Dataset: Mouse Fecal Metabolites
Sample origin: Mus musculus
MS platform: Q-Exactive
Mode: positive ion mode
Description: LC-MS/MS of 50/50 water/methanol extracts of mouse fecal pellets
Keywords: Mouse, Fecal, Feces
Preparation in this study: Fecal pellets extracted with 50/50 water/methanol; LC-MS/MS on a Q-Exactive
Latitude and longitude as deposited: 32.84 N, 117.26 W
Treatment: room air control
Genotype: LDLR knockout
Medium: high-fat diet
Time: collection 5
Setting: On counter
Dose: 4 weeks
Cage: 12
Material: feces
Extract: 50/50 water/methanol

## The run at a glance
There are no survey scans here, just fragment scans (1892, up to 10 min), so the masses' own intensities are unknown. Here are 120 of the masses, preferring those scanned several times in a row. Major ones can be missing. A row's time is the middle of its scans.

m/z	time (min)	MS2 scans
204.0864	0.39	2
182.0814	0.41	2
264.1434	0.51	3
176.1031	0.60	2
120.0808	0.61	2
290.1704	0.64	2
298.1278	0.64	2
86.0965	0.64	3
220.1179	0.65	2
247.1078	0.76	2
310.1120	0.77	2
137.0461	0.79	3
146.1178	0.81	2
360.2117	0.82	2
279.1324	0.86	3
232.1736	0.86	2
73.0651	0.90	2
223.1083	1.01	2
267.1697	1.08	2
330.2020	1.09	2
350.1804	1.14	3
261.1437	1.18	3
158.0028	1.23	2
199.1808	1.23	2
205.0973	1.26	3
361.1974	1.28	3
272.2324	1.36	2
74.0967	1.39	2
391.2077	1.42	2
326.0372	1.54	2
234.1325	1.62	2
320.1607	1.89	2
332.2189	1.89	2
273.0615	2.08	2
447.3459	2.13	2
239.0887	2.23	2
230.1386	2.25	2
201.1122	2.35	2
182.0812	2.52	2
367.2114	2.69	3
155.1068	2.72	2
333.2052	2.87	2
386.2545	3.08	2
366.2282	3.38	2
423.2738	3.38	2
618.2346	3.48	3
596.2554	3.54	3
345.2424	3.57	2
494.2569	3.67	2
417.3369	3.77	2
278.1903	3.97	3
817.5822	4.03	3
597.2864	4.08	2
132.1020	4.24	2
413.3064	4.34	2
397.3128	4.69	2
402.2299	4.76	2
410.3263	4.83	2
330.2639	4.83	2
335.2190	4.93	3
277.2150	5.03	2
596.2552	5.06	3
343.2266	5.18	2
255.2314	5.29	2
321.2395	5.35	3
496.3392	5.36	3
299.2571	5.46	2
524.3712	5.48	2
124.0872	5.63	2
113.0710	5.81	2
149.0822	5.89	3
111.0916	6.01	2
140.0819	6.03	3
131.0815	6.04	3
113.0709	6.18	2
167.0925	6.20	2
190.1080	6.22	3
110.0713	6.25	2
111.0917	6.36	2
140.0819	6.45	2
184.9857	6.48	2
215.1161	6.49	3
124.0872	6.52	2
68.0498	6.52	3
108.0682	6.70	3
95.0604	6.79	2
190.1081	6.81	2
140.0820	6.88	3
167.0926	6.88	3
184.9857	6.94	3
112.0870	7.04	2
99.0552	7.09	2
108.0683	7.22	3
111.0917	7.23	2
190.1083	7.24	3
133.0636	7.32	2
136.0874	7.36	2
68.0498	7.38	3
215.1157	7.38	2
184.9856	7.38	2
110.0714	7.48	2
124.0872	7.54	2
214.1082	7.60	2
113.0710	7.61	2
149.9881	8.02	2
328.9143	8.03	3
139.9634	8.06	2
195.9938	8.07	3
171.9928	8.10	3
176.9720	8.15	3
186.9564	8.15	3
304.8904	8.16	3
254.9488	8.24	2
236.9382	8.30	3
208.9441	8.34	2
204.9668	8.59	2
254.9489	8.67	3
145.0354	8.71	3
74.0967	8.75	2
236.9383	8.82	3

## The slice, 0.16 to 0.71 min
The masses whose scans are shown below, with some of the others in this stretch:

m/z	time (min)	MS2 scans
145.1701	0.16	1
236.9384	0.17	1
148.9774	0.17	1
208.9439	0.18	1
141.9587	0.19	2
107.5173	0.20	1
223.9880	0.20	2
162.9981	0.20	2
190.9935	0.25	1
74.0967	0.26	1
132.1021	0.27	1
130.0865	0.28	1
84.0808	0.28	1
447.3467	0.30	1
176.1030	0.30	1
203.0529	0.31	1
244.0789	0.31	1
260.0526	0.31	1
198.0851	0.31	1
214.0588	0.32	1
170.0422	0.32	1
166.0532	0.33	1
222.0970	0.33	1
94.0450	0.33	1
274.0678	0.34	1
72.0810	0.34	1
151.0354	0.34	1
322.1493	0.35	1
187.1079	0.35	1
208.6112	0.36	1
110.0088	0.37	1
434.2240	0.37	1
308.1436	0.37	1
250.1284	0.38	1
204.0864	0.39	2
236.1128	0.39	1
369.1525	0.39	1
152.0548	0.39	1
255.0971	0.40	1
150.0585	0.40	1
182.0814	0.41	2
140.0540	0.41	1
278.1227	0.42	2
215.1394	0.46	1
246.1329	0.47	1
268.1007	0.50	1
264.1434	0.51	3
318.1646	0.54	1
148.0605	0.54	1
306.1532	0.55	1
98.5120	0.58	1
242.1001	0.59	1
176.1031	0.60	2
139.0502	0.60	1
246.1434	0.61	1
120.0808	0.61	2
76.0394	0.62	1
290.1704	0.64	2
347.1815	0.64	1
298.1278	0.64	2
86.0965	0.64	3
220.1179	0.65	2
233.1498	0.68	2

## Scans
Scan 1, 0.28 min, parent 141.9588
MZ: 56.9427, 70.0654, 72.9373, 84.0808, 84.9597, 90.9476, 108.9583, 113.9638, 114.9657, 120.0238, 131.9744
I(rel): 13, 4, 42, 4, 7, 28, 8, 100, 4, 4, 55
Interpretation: Likely inorganic or metal-containing ion. Estimated probability 0.80.

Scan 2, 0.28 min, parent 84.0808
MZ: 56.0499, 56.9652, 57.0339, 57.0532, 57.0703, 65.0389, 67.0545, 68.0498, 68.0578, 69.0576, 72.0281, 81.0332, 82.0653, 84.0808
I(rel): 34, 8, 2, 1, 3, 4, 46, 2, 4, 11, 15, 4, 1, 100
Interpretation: Ion C5H10N+, likely [M+H]+ of C5H9N; structure open. Estimated probability 0.83.
Peak assignments: 84.0808 C5H10N+ (precursor); 68.0498 C4H6N+ (CH4 lost); 67.0545 C5H7+ (NH3 lost); 57.0703 C4H9+ (HCN lost); 56.0499 C3H6N+ (C2H4 lost)

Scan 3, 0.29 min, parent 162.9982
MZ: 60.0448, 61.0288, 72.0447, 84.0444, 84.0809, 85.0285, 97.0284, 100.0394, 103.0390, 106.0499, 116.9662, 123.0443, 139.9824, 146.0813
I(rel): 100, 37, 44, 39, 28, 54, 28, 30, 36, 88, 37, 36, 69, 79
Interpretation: Likely inorganic or metal-containing ion. This scan alone may not settle the call. Estimated probability 0.73.

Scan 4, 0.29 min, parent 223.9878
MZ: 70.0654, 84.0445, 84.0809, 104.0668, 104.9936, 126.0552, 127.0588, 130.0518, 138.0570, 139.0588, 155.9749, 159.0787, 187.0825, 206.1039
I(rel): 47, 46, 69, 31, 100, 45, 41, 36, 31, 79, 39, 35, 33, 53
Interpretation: Likely inorganic or metal-containing ion. This scan alone may not settle the call. Estimated probability 0.76.

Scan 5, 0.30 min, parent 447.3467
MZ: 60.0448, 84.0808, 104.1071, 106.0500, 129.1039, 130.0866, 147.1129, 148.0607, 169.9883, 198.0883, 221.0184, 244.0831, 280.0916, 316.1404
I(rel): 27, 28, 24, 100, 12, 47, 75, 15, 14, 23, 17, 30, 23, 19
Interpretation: Low-mass fragments fit 106.0500 C3H8NO3+, 104.1071 C5H14NO+, 84.0808 C5H10N+, 60.0448 C2H6NO+.

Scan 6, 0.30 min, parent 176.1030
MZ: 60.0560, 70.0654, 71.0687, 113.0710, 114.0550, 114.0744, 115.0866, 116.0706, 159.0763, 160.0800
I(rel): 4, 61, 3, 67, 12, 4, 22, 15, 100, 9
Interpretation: [M+H]+ of Citrulline (C6H13N3O3); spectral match. NC(=O)NCCCC(N)C(=O)O.
Peak assignments: 159.0763 C6H11N2O3+ (NH3 lost); 116.0706 C5H10NO2+ (CH4N2O lost); 115.0866 C5H11N2O+ (CH3NO2 lost); 114.0550 C5H8NO2+ (CH6N2O lost); 113.0710 C5H9N2O+ (CH5NO2 lost); 70.0654 C4H8N+ (C2H6N2O3 lost)

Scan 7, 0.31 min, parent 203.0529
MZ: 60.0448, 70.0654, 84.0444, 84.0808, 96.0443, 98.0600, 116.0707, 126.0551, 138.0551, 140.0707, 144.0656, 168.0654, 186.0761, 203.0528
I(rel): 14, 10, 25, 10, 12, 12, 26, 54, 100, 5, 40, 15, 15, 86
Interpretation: Low-mass fragments fit 84.0444 C4H6NO+, 60.0448 C2H6NO+.

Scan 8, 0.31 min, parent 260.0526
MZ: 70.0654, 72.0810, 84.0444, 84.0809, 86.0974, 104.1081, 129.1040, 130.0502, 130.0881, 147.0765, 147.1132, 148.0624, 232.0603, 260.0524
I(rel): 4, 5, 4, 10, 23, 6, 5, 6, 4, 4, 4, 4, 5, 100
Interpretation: Low-mass fragments fit 130.0502 C5H8NO3+, 104.1081 C5H14NO+, 84.0444 C4H6NO+, 72.0810 C4H10N+, 70.0654 C4H8N+. Formula candidates: C6H15NO8P+, score 0.23.

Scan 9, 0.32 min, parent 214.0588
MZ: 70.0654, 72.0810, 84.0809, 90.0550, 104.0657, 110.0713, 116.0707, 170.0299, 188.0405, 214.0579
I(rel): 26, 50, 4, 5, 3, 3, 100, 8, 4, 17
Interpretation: Comes out with scan 6, and the two masses fit one molecule, C6H13N3O3, as [M+H]+ there and [M+K]+ here. [M+K]+ of C6H13N3O3, probably Citrulline, NC(=O)NCCCC(N)C(=O)O. Estimated probability 0.85.
Structure candidates for C6H13N3O3 [M+K]+, most likely first: 0.85 Citrulline, NC(=O)NCCCC(N)C(=O)O; 0.15 something else
Peak assignments: 214.0579 C6H13KN3O3+ (precursor); 116.0707 C5H10NO2+ (CH3KN2O lost); 90.0550 C3H8NO2+ (C3H5KN2O lost); 84.0809 C5H10N+ (CH3KN2O3 lost); 72.0810 C4H10N+ (C2H3KN2O3 lost); 70.0654 C4H8N+ (C2H5KN2O3 lost)

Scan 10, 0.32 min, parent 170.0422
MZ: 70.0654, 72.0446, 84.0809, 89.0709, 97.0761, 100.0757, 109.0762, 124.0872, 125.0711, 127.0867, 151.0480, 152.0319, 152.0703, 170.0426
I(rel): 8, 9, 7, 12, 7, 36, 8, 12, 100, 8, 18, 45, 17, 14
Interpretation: The ion is C5H9NNaO4+. Much of the strong signal is not assigned to this ion.

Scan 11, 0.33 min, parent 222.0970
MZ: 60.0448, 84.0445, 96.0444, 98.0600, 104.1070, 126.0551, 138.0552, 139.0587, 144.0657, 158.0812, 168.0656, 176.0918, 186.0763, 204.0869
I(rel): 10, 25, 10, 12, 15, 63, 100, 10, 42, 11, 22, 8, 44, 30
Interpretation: [M+H]+ of C8H15NO6; probably N-acetylglucosamine, CC(=O)NC1C(O)OC(CO)C(O)C1O or a near isomer. Estimated probability 0.74. Likely class: Organooxygen compounds.
Peak assignments: 204.0869 C8H14NO5+ (H2O lost); 186.0763 C8H12NO4+ (2 H2O lost); 176.0918 C7H14NO4+ (CH2O2 lost); 168.0656 C8H10NO3+ (3 H2O lost); 158.0812 C7H12NO3+ (CH2O2 + H2O lost); 144.0657 C6H10NO3+ (C2H6O3 lost); 138.0552 C7H8NO2+; 126.0551 C6H8NO2+; 104.1070 C5H14NO+ (C3H2O5 lost); 98.0600 C5H8NO+ (C3H8O5 lost); 96.0444 C5H6NO+; 84.0445 C4H6NO+ (C4H10O5 lost); 60.0448 C2H6NO+ (C6H10O5 lost)

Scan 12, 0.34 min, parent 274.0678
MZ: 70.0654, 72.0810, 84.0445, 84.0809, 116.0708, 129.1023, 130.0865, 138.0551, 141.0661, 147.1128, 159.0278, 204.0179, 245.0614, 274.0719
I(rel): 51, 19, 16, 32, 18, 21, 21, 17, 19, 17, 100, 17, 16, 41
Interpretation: Low-mass fragments fit 116.0708 C5H10NO2+, 84.0809 C5H10N+, 84.0445 C4H6NO+, 72.0810 C4H10N+, 70.0654 C4H8N+. Formula candidates: C9H12N3O7+, score 0.12.

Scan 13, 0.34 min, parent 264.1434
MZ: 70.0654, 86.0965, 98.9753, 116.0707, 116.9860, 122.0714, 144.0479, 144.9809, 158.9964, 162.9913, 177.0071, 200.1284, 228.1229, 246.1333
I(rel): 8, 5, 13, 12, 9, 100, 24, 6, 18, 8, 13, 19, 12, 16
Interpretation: Tentative composition C11H22NO6+. Estimated probability 0.89.
Peak assignments: 246.1333 C11H20NO5+ (H2O lost); 228.1229 C11H18NO4+ (2 H2O lost); 200.1284 C10H18NO3+ (CH2O2 + H2O lost); 116.0707 C5H10NO2+ (C6H12O4 lost); 86.0965 C5H12N+ (C6H10O6 lost); 70.0654 C4H8N+ (C7H14O6 lost)

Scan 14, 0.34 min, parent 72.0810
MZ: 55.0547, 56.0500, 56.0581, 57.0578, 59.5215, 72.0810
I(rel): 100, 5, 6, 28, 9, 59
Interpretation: The ion is C4H10N+. May be an in-source fragment. Estimated probability 1.00.
Peak assignments: 72.0810 C4H10N+ (precursor); 56.0500 C3H6N+ (CH4 lost); 55.0547 C4H7+ (NH3 lost)

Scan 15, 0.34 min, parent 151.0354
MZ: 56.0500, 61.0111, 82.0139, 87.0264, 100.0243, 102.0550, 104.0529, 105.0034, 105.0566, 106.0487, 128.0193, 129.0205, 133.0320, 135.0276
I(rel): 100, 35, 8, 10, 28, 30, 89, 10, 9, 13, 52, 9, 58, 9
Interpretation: Unassigned.

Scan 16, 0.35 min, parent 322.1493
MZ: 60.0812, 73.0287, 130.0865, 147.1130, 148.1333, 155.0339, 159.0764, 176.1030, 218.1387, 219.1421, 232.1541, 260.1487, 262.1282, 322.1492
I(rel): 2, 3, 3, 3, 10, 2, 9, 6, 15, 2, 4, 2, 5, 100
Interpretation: Tentative composition C13H24NO8+. Estimated probability 0.75.
Peak assignments: 322.1492 C13H24NO8+ (precursor); 262.1282 C11H20NO6+ (C2H4O2 lost); 260.1487 C12H22NO5+ (CH2O3 lost); 232.1541 C11H22NO4+ (C2H2O4 lost); 218.1387 C10H20NO4+ (C3H4O4 lost); 155.0339 C7H7O4+; 148.1333 C7H18NO2+ (C6H6O6 lost); 130.0865 C6H12NO2+ (C7H12O6 lost); 73.0287 C3H5O2+; 60.0812 C3H10N+

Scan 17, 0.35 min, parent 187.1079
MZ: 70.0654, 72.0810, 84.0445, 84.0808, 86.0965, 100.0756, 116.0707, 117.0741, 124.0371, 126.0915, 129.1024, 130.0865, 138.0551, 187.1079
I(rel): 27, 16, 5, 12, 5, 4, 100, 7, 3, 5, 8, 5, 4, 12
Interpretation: [M+H]+ of C8H14N2O3; probably Alanyl-proline, CC(N)C(=O)N1CCCC1C(=O)O or a near isomer. Estimated probability 0.73.
Peak assignments: 187.1079 C8H15N2O3+ (precursor); 130.0865 C6H12NO2+ (C2H3NO lost); 129.1024 C6H13N2O+ (C2H2O2 lost); 126.0915 C7H12NO+ (CH3NO2 lost); 116.0707 C5H10NO2+ (C3H5NO lost); 100.0756 C5H10NO+ (C3H5NO2 lost); 86.0965 C5H12N+ (C3H3NO3 lost); 84.0808 C5H10N+ (C3H5NO3 lost); 84.0445 C4H6NO+ (C4H9NO2 lost); 72.0810 C4H10N+ (C4H5NO3 lost); 70.0654 C4H8N+ (C4H7NO3 lost)

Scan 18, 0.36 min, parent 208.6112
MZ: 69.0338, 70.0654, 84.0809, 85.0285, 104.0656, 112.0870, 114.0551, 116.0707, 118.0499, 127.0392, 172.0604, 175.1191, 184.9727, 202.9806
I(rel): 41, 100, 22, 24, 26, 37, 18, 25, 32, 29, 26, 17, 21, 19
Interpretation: Unassigned.

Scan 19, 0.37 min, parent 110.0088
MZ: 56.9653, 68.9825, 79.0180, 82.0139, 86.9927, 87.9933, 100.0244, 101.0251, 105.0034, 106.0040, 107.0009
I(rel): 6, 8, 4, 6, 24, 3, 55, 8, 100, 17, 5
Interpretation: Reads as magnesium adduct ion (MgC3H4NO2+). Estimated probability 0.96.

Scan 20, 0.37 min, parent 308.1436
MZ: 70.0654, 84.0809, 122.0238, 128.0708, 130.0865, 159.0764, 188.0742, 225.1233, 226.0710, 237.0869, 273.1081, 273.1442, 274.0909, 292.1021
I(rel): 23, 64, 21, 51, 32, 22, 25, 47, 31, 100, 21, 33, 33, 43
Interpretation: Losses from the precursor: H2O + NH3 to 273.1081. Low-mass fragments fit 84.0809 C5H10N+, 70.0654 C4H8N+.

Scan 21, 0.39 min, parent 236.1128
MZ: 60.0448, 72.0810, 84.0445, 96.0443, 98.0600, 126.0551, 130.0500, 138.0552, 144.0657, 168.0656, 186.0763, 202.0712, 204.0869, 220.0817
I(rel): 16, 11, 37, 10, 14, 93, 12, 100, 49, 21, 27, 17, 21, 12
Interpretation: [M+H]+ of C9H17NO6; probably Methyl 2-acetamido-2-deoxy-glucopyranoside, COC1OC(CO)C(O)C(O)C1NC(C)=O or a near isomer. Estimated probability 0.81. Likely class: Organooxygen compounds.
Structure candidates for C9H17NO6 [M+H]+, most likely first: 0.29 Methyl 2-acetamido-2-deoxy-glucopyranoside, COC1OC(CO)C(O)C(O)C1NC(C)=O; 0.04 COC1OC(CO)C(O)C(NC(C)=O)C1O; 0.03 COC1OC(C(O)CO)C(O)C1NC(C)=O; 0.64 something else
Peak assignments: 220.0817 C8H14NO6+ (CH4 lost); 204.0869 C8H14NO5+ (CH4O lost); 202.0712 C8H12NO5+; 186.0763 C8H12NO4+; 168.0656 C8H10NO3+; 144.0657 C6H10NO3+ (C3H8O3 lost); 138.0552 C7H8NO2+; 130.0500 C5H8NO3+ (C4H10O3 lost); 126.0551 C6H8NO2+; 98.0600 C5H8NO+ (C4H10O5 lost); 96.0443 C5H6NO+; 84.0445 C4H6NO+ (C5H12O5 lost); 72.0810 C4H10N+ (C5H8O6 lost); 60.0448 C2H6NO+ (C7H12O5 lost)

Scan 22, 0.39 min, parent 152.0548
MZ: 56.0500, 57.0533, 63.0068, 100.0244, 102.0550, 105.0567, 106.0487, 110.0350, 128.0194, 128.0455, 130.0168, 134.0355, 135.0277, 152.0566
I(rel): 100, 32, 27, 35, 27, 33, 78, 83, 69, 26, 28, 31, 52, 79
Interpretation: Losses from the precursor: NH3 to 135.0277, CH2O2 to 106.0487. Low-mass fragments fit 106.0487 C3H8NO3+, 102.0550 C4H8NO2+.

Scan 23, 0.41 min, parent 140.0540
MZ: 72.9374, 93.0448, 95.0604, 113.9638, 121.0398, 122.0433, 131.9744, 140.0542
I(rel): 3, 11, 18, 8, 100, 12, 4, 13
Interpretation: [M+H]+ of C6H6N2O2; best candidate, uncertain: Urocanic acid, O=C(O)C=Cc1cnc[nH]1. The selected precursor is its M+1 isotope peak. Estimated probability 0.67.

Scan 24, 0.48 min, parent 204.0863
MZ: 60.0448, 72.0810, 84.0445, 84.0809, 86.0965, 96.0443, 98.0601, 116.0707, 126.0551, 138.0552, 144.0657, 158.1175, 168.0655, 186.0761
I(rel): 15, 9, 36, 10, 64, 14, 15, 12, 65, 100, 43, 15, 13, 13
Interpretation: Appears at about the same time as scan 11, and the two masses fit one molecule, C8H15NO6, as [M+H]+ there and [M+H-H2O]+ here. Tentatively N-acetylglucosamine, CC(=O)NC1C(O)OC(CO)C(O)C1O or a related isomer (C8H15NO6, [M+H-H2O]+). Estimated probability 0.59.
Structure candidates for C8H15NO6 [M+H-H2O]+, most likely first: 0.17 N-acetylglucosamine, CC(=O)NC1C(O)OC(CO)C(O)C1O; 0.05 N-Acetyl-D-Mannosamine, CC(=O)NC(C=O)C(O)C(O)C(O)CO; 0.04 CC(=O)NC1C(O)C(O)OC(CO)C1O; 0.74 something else
Peak assignments: 186.0761 C8H12NO4+ (H2O lost); 168.0655 C8H10NO3+ (2 H2O lost); 144.0657 C6H10NO3+ (C2H4O2 lost); 138.0552 C7H8NO2+; 126.0551 C6H8NO2+ (C2H6O3 lost); 116.0707 C5H10NO2+ (C3H4O3 lost); 98.0601 C5H8NO+ (C3H6O4 lost); 96.0443 C5H6NO+ (C3H8O4 lost); 86.0965 C5H12N+ (C3H2O5 lost); 84.0809 C5H10N+ (C3H4O5 lost); 84.0445 C4H6NO+ (C4H8O4 lost); 72.0810 C4H10N+ (C4H4O5 lost); 60.0448 C2H6NO+ (C6H8O4 lost)

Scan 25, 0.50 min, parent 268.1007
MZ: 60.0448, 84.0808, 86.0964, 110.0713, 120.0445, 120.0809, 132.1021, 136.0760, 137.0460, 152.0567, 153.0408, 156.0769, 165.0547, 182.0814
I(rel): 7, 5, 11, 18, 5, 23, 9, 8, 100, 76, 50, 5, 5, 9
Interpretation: Low-mass fragments fit 120.0809 C8H10N+, 86.0964 C5H12N+, 60.0448 C2H6NO+.

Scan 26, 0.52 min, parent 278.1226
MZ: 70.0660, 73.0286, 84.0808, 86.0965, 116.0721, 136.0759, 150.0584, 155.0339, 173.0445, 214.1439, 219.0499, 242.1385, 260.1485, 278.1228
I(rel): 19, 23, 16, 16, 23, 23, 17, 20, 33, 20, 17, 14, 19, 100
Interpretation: Tentative composition C11H20NO7+. Estimated probability 0.86.
Peak assignments: 278.1228 C11H20NO7+ (precursor); 219.0499 C8H11O7+ (C3H9N lost); 173.0445 C7H9O5+ (C4H11NO2 lost); 136.0759 C8H10NO+; 86.0965 C5H12N+ (C6H8O7 lost); 84.0808 C5H10N+ (C6H10O7 lost); 73.0286 C3H5O2+; 70.0660 C4H8N+

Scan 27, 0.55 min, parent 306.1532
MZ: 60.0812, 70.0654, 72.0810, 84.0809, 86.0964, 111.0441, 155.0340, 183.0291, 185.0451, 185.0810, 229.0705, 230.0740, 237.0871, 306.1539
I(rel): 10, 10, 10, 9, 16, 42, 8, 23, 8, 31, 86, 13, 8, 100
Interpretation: Tentative composition C13H24NO7+. This scan alone may not settle the call. Estimated probability 0.78.
Peak assignments: 306.1539 C13H24NO7+ (precursor); 229.0705 C10H13O6+; 185.0810 C9H13O4+ (C4H11NO3 lost); 155.0340 C7H7O4+; 111.0441 C6H7O2+ (C7H17NO5 lost); 86.0964 C5H12N+; 84.0809 C5H10N+; 72.0810 C4H10N+; 70.0654 C4H8N+; 60.0812 C3H10N+

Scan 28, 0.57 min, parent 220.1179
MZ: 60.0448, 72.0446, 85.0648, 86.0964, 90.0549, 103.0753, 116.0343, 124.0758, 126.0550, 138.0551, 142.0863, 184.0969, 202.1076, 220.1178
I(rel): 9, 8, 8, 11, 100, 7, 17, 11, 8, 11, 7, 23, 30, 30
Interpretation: Level 3: C9H17NO5 | [M+H]+ | pantothenic acid or isomer | CC(C)(CO)C(O)C(=O)NCCC(=O)O.
Peak assignments: 220.1178 C9H18NO5+ (precursor); 202.1076 C9H16NO4+ (H2O lost); 184.0969 C9H14NO3+ (2 H2O lost); 142.0863 C7H12NO2+ (C2H6O3 lost); 124.0758 C7H10NO+; 116.0343 C4H6NO3+ (C5H12O2 lost); 103.0753 C5H11O2+ (C4H7NO3 lost); 90.0549 C3H8NO2+ (C6H10O3 lost); 86.0964 C5H12N+ (C4H6O5 lost); 85.0648 C5H9O+ (C4H9NO4 lost); 72.0446 C3H6NO+ (C6H12O4 lost)

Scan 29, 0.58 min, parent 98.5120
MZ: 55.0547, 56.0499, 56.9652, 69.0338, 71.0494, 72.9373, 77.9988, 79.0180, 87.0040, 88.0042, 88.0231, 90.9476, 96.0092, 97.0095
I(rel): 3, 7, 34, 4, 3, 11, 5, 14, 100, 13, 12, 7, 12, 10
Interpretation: Unassigned.

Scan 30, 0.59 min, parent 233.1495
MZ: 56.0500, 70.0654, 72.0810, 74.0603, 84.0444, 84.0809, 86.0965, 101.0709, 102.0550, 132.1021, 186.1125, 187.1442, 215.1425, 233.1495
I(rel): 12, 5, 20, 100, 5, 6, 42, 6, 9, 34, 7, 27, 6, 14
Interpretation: Ion C10H21N2O4+, likely [M+H]+ of C10H20N2O4; structure open. Estimated probability 0.95.
Peak assignments: 233.1495 C10H21N2O4+ (precursor); 187.1442 C9H19N2O2+ (CH2O2 lost); 186.1125 C9H16NO3+ (CH5NO lost); 132.1021 C6H14NO2+ (C4H7NO2 lost); 102.0550 C4H8NO2+ (C6H13NO2 lost); 101.0709 C4H9N2O+ (C6H12O3 lost); 86.0965 C5H12N+ (C5H9NO4 lost); 84.0809 C5H10N+ (C5H11NO4 lost); 84.0444 C4H6NO+ (C6H15NO3 lost); 74.0603 C3H8NO+ (C7H13NO3 lost); 72.0810 C4H10N+ (C6H11NO4 lost); 70.0654 C4H8N+ (C6H13NO4 lost); 56.0500 C3H6N+ (C7H15NO4 lost)

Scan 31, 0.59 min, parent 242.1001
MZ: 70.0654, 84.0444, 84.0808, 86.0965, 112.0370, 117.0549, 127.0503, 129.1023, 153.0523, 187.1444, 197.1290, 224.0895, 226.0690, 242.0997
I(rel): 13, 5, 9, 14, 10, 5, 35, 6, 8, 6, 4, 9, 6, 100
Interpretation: Comes out with scan 28, and the two masses fit one molecule, C9H17NO5, as [M+H]+ there and [M+Na]+ here. So this ion is probably C9H17NNaO5+.
Peak assignments: 242.0997 C9H17NNaO5+ (precursor); 226.0690 C8H13NNaO5+ (CH4 lost); 224.0895 C9H15NNaO4+ (H2O lost); 153.0523 C6H10NaO3+ (C3H7NO2 lost); 117.0549 C5H9O3+ (C4H8NNaO2 lost); 112.0370 C3H7NNaO2+ (C6H10O3 lost); 86.0965 C5H12N+ (C4H5NaO5 lost); 84.0808 C5H10N+ (C4H7NaO5 lost); 84.0444 C4H6NO+ (C5H11NaO4 lost); 70.0654 C4H8N+ (C5H9NaO5 lost)

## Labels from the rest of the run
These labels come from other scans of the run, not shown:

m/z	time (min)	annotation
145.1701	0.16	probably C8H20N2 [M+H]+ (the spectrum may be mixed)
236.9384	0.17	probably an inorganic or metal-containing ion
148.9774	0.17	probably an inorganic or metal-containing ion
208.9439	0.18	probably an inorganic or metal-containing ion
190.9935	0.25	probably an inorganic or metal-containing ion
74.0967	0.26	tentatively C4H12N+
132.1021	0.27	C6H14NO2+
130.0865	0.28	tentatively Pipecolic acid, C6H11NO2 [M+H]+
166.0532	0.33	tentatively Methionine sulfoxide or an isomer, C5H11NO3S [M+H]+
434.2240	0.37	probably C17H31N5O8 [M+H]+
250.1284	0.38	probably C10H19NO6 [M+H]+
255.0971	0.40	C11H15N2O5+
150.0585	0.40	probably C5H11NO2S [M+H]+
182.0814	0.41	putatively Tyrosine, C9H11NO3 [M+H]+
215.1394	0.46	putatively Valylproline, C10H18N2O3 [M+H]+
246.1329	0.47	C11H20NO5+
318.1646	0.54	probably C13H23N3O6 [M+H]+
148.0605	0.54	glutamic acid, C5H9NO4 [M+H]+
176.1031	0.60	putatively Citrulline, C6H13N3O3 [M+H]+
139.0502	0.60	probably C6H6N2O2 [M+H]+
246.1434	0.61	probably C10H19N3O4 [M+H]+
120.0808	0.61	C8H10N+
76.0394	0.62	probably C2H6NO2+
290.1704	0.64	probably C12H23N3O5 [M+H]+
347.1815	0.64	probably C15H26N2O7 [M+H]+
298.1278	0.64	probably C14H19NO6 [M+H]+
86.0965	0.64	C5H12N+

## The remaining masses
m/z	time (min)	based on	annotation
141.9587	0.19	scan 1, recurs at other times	probably an inorganic or metal-containing ion (perhaps background, or a peak's tail)
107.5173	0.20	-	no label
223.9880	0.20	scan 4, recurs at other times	probably an inorganic or metal-containing ion (perhaps background, or a peak's tail)
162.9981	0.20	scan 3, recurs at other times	probably an inorganic or metal-containing ion (perhaps background, or a peak's tail)
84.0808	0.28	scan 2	probably C5H9N [M+H]+
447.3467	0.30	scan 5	no label
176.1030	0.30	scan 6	putatively Citrulline, C6H13N3O3 [M+H]+
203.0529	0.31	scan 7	no label
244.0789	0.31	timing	probably [M+Na]+ of the molecule that gives 222.0970 (likely N-acetylglucosamine or an isomer)
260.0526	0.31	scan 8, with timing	probably [M+K]+ of the molecule that gives 222.0970 (likely N-acetylglucosamine or an isomer)
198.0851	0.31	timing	probably [M+Na]+ of the molecule that gives 176.1030 (putatively Citrulline)
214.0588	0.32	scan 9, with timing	probably [M+K]+ of the molecule that gives 176.1030 (putatively Citrulline)
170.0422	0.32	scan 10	probably C5H9NNaO4+ (the spectrum may be mixed)
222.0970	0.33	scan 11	likely N-acetylglucosamine or an isomer, C8H15NO6 [M+H]+
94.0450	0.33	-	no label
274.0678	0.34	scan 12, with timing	probably [M+K]+ of the molecule that gives 236.1128 (likely Methyl 2-acetamido-2-deoxy-glucopyranoside or an isomer)
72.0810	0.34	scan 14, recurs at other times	C4H10N+ (perhaps background, or a peak's tail)
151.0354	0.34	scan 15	no label
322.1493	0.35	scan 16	tentatively C13H24NO8+
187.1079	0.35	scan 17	likely Alanyl-proline or an isomer, C8H14N2O3 [M+H]+
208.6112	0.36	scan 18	no label
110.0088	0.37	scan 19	probably a magnesium adduct ion
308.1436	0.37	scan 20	no label
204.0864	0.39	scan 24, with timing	probably [M+H-H2O]+ of the molecule that gives 222.0970 (likely N-acetylglucosamine or an isomer)
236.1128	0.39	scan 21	likely Methyl 2-acetamido-2-deoxy-glucopyranoside or an isomer, C9H17NO6 [M+H]+
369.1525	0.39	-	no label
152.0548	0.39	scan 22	no label
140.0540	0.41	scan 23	perhaps an isotope peak of C6H7N2O2+
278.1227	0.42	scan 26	tentatively C11H20NO7+
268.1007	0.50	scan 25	no label
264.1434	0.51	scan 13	tentatively C11H22NO6+
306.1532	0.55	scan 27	tentatively C13H24NO7+
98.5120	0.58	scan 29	no label
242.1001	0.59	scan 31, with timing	probably [M+Na]+ of the molecule that gives 220.1179 (tentatively pantothenic acid or an isomer)
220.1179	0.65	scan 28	tentatively pantothenic acid or an isomer, C9H17NO5 [M+H]+
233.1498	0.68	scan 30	probably C10H20N2O4 [M+H]+

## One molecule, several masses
- At 0.30 min, 3 masses probably come from one molecule, putatively Citrulline (C6H13N3O3): 176.1030 [M+H]+, 198.0851 [M+Na]+ and 214.0588 [M+K]+.
- At 0.33 min, 4 masses probably come from one molecule, likely N-acetylglucosamine or an isomer (C8H15NO6): 222.0970 [M+H]+, 244.0789 [M+Na]+, 260.0526 [M+K]+ and 204.0864 [M+H-H2O]+.
- At 0.39 min, 2 masses probably come from one molecule, likely Methyl 2-acetamido-2-deoxy-glucopyranoside or an isomer (C9H17NO6): 236.1128 [M+H]+ and 274.0678 [M+K]+.
- At 0.65 min, 2 masses probably come from one molecule, tentatively pantothenic acid or an isomer (C9H17NO5): 220.1179 [M+H]+ and 242.1001 [M+Na]+.